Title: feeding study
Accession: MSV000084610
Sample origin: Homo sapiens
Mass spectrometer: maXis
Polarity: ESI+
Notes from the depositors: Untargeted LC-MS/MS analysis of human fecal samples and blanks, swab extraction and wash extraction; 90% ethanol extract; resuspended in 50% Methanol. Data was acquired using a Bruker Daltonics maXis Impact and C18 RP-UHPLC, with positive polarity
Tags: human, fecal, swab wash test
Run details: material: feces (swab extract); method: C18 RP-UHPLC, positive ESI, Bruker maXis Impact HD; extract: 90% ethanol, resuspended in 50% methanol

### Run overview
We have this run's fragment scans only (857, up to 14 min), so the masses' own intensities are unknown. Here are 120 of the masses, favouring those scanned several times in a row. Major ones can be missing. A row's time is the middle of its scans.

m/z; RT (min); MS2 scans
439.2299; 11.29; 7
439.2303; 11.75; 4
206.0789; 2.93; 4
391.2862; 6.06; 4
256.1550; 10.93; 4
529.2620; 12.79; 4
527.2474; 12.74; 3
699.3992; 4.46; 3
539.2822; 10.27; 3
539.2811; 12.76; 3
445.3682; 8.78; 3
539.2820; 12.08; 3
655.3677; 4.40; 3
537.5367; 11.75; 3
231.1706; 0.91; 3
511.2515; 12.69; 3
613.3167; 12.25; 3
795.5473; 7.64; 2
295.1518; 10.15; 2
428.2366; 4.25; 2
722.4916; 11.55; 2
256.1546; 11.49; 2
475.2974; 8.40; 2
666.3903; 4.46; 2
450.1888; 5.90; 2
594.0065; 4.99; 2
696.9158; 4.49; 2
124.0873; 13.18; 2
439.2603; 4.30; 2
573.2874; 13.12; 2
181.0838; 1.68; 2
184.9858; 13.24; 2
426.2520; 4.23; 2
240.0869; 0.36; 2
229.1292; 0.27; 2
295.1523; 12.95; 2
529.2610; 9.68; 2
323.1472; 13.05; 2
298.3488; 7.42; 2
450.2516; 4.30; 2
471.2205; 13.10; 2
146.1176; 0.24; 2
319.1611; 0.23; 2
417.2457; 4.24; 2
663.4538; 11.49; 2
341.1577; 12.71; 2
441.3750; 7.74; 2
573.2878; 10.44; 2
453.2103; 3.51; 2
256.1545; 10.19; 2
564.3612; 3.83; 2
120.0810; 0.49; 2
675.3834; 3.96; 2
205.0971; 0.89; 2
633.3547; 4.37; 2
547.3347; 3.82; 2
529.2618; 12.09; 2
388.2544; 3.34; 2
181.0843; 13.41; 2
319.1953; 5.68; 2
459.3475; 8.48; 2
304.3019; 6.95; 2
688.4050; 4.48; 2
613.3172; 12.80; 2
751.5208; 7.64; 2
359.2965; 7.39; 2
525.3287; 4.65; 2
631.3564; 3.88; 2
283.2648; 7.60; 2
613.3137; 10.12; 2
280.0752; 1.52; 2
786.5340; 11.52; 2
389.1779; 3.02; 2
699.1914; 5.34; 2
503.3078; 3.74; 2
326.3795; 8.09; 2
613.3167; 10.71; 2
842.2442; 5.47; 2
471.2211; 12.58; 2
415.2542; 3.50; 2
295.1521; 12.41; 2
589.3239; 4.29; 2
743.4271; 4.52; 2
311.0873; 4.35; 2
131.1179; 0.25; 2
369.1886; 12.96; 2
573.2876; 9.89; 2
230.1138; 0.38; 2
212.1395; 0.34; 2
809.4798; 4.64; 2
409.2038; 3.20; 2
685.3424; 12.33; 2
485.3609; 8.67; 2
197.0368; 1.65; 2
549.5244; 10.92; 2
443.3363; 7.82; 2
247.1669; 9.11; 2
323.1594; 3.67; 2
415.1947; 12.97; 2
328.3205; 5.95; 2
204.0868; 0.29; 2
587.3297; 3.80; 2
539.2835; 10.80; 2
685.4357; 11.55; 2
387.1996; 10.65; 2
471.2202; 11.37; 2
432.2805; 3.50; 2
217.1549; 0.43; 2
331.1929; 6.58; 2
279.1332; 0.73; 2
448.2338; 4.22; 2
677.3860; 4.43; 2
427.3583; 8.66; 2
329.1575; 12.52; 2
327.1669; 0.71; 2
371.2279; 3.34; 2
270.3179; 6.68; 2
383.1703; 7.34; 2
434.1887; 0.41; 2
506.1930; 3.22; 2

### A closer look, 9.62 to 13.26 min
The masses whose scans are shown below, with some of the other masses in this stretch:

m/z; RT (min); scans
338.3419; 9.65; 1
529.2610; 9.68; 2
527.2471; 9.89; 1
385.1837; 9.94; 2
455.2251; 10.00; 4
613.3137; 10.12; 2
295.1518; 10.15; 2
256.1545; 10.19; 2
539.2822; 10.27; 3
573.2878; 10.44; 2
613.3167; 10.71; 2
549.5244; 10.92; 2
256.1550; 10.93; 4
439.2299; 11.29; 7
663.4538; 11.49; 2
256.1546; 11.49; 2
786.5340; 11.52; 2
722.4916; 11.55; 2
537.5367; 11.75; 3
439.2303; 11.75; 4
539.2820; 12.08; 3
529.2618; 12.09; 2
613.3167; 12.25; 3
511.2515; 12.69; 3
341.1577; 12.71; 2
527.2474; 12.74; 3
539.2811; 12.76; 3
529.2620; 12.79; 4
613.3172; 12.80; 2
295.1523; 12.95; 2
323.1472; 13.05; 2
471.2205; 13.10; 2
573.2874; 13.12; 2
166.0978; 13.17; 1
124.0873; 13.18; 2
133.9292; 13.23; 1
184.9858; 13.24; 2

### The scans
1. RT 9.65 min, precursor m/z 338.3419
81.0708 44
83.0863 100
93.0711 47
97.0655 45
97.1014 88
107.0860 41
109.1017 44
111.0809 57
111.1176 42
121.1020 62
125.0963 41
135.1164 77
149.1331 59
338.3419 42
Best ion formula, uncertain: C22H44NO+. Estimated probability 0.80.
Peaks:
81.0708 = C6H9+
83.0863 = C6H11+
93.0711 = C7H9+
97.0655 = C6H9O+
97.1014 = C7H13+
107.0860 = C8H11+
109.1017 = C8H13+
111.0809 = C7H11O+
111.1176 = C8H15+
121.1020 = C9H13+
125.0963 = C8H13O+
135.1164 = C10H15+
149.1331 = C11H17+
338.3419 = C22H44NO+ precursor

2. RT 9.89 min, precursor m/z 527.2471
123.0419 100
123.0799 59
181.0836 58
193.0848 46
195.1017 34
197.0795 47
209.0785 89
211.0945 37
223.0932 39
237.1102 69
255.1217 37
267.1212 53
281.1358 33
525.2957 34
Tentative formulas, best first: C24H40NaO11+ 0.12. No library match.

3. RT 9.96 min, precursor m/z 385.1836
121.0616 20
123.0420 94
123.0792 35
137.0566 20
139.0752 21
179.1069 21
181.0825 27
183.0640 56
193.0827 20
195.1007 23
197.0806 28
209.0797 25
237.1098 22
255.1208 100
No confident formula. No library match.

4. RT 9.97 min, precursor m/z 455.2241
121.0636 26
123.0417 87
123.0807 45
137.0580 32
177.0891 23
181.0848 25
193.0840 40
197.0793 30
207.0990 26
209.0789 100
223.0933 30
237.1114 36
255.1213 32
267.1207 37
Best ion formula, uncertain: C21H36NaO9+. This scan alone may not settle the call. Estimated probability 0.74.
Peaks:
121.0636 = C6H10NaO+
123.0417 = C5H8NaO2+
137.0580 = C6H10NaO2+
177.0891 = C9H14NaO2+
181.0848 = C8H14NaO3+
193.0840 = C9H14NaO3+
197.0793 = C8H14NaO4+
207.0990 = C10H16NaO3+
209.0789 = C9H14NaO4+
223.0933 = C10H16NaO4+
267.1207 = C12H20NaO5+

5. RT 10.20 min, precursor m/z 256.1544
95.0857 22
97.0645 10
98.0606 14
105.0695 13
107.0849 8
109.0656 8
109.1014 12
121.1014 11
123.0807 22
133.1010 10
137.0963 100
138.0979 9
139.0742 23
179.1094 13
Composition C13H22NO4+; not identified further. Estimated probability 0.97.
Peaks:
95.0857 = C7H11+
97.0645 = C6H9O+
98.0606 = C5H8NO+
105.0695 = C8H9+
107.0849 = C8H11+
109.0656 = C7H9O+
109.1014 = C8H13+
121.1014 = C9H13+
123.0807 = C8H11O+
133.1010 = C10H13+
137.0963 = C9H13O+
179.1094 = C11H15O2+ loss of C2H7NO2

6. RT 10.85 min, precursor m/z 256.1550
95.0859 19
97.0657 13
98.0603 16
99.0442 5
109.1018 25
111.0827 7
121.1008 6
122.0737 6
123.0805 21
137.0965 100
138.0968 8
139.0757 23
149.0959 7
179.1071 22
Composition C13H22NO4+; not identified further. Estimated probability 0.97.
Peaks:
95.0859 = C7H11+
97.0657 = C6H9O+
98.0603 = C5H8NO+
99.0442 = C5H7O2+
109.1018 = C8H13+
111.0827 = C7H11O+
121.1008 = C9H13+
123.0805 = C8H11O+
137.0965 = C9H13O+
139.0757 = C8H11O2+
149.0959 = C10H13O+
179.1071 = C11H15O2+ loss of C2H7NO2

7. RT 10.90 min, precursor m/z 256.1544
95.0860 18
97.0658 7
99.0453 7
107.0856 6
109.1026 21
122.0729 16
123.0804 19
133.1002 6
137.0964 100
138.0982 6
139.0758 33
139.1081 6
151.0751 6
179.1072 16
Composition C13H22NO4+; not identified further. Estimated probability 0.97.
Peaks:
95.0860 = C7H11+
97.0658 = C6H9O+
99.0453 = C5H7O2+
107.0856 = C8H11+
109.1026 = C8H13+
123.0804 = C8H11O+
133.1002 = C10H13+
137.0964 = C9H13O+
139.0758 = C8H11O2+
151.0751 = C9H11O2+
179.1072 = C11H15O2+ loss of C2H7NO2

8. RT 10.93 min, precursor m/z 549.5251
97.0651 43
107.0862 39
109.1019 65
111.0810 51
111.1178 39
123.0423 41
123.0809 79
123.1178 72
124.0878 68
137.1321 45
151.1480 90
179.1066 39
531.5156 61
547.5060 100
The ion is best explained as C36H69O3+.
Peaks:
97.0651 = C6H9O+
107.0862 = C8H11+
109.1019 = C8H13+
111.0810 = C7H11O+
111.1178 = C8H15+
123.0809 = C8H11O+
123.1178 = C9H15+
137.1321 = C10H17+
151.1480 = C11H19+
179.1066 = C11H15O2+
531.5156 = C36H67O2+ loss of H2O

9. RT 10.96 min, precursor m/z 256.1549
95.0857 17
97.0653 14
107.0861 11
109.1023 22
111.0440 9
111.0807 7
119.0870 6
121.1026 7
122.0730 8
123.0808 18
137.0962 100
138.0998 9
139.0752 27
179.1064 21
Composition C13H22NO4+; not identified further. Estimated probability 0.97.
Peaks:
95.0857 = C7H11+
97.0653 = C6H9O+
107.0861 = C8H11+
109.1023 = C8H13+
111.0440 = C6H7O2+
111.0807 = C7H11O+
119.0870 = C9H11+
121.1026 = C9H13+
123.0808 = C8H11O+
137.0962 = C9H13O+
139.0752 = C8H11O2+
179.1064 = C11H15O2+ loss of C2H7NO2

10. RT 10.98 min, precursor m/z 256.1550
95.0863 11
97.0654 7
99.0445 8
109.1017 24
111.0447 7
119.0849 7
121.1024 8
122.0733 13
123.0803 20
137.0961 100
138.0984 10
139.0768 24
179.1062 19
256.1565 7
Composition C13H22NO4+; not identified further. Estimated probability 0.97.
Peaks:
95.0863 = C7H11+
97.0654 = C6H9O+
99.0445 = C5H7O2+
109.1017 = C8H13+
111.0447 = C6H7O2+
119.0849 = C9H11+
121.1024 = C9H13+
123.0803 = C8H11O+
137.0961 = C9H13O+
139.0768 = C8H11O2+
179.1062 = C11H15O2+ loss of C2H7NO2
256.1565 = C13H22NO4+ precursor

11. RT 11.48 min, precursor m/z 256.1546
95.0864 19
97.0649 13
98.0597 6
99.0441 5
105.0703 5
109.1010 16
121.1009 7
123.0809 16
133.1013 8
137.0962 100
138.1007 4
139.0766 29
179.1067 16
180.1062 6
Composition C13H22NO4+; not identified further. Estimated probability 0.97.
Peaks:
95.0864 = C7H11+
97.0649 = C6H9O+
98.0597 = C5H8NO+
99.0441 = C5H7O2+
105.0703 = C8H9+
109.1010 = C8H13+
121.1009 = C9H13+
123.0809 = C8H11O+
133.1013 = C10H13+
137.0962 = C9H13O+
139.0766 = C8H11O2+
179.1067 = C11H15O2+ loss of C2H7NO2

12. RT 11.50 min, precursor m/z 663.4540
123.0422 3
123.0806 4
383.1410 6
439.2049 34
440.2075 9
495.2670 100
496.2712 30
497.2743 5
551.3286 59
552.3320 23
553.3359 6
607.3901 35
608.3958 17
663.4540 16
[M+H]+ of Tris(2,4-di-tert-butylphenyl)phosphate (C42H63O4P); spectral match. CC(C)(C)c1ccc(OP(=O)(Oc2ccc(C(C)(C)C)cc2C(C)(C)C)Oc2ccc(C(C)(C)C)cc2C(C)(C)C)c(C(C)(C)C)c1 Stereochemistry is not determined. Compound class: Organic phosphoric acids and derivatives.
Peaks:
383.1410 = C22H24O4P+
439.2049 = C26H32O4P+
495.2670 = C30H40O4P+
551.3286 = C34H48O4P+
607.3901 = C38H56O4P+ loss of C4H8
663.4540 = C42H64O4P+ precursor

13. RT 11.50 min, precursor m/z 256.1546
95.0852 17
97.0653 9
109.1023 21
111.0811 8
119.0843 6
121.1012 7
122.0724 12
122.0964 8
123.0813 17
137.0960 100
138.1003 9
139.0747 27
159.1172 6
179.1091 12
Composition C13H22NO4+; not identified further. Estimated probability 0.97.
Peaks:
95.0852 = C7H11+
97.0653 = C6H9O+
109.1023 = C8H13+
111.0811 = C7H11O+
121.1012 = C9H13+
122.0964 = C8H12N+
123.0813 = C8H11O+
137.0960 = C9H13O+
139.0747 = C8H11O2+
159.1172 = C12H15+
179.1091 = C11H15O2+ loss of C2H7NO2

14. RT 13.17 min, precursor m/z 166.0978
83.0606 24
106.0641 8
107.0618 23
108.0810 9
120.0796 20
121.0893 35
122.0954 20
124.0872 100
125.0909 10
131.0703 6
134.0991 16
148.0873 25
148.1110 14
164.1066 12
C8H12N3O+; most likely C8H11N3O as [M+H]+. No structure assigned. Estimated probability 0.90.
Peaks:
83.0606 = C4H7N2+ loss of C4H5NO
106.0641 = C7H8N+ loss of CH4N2O
107.0618 = C6H7N2+ loss of C2H5NO
108.0810 = C7H10N+ loss of CH2N2O
124.0872 = C6H10N3+ loss of C2H2O
148.0873 = C8H10N3+ loss of H2O

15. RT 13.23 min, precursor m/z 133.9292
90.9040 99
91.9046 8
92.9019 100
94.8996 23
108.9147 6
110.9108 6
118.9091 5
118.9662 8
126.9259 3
Reads as inorganic or metal-containing ion. Estimated probability 0.80.

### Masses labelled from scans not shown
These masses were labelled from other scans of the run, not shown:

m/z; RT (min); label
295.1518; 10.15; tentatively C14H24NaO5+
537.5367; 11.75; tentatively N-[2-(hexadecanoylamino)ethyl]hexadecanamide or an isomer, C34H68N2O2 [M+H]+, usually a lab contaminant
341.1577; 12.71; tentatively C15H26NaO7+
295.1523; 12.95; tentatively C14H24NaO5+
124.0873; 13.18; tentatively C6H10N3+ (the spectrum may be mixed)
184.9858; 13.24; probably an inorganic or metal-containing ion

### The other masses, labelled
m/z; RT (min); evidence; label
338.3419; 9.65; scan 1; tentatively C22H44NO+
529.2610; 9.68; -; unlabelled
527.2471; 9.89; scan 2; unlabelled
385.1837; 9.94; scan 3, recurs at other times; unlabelled (perhaps background, or a peak's tail)
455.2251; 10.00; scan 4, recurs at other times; tentatively C21H36NaO9+ (perhaps background, or a peak's tail)
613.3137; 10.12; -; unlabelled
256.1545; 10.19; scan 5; C13H22NO4+
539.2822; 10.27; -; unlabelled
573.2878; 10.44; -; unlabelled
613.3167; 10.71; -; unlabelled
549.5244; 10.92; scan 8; C36H69O3+
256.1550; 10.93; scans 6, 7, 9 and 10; C13H22NO4+
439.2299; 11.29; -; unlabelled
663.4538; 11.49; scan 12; putatively Tris(2,4-di-tert-butylphenyl)phosphate, C42H63O4P [M+H]+, usually a lab contaminant
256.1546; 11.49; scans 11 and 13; C13H22NO4+
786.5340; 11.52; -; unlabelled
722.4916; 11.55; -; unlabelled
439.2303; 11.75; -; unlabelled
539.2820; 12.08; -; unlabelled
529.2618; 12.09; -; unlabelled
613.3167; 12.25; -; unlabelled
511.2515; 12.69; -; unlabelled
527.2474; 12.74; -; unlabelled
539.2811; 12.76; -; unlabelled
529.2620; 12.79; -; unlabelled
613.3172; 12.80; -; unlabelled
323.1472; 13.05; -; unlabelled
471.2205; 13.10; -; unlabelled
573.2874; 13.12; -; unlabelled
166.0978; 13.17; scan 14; probably C8H11N3O [M+H]+
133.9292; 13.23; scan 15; probably an inorganic or metal-containing ion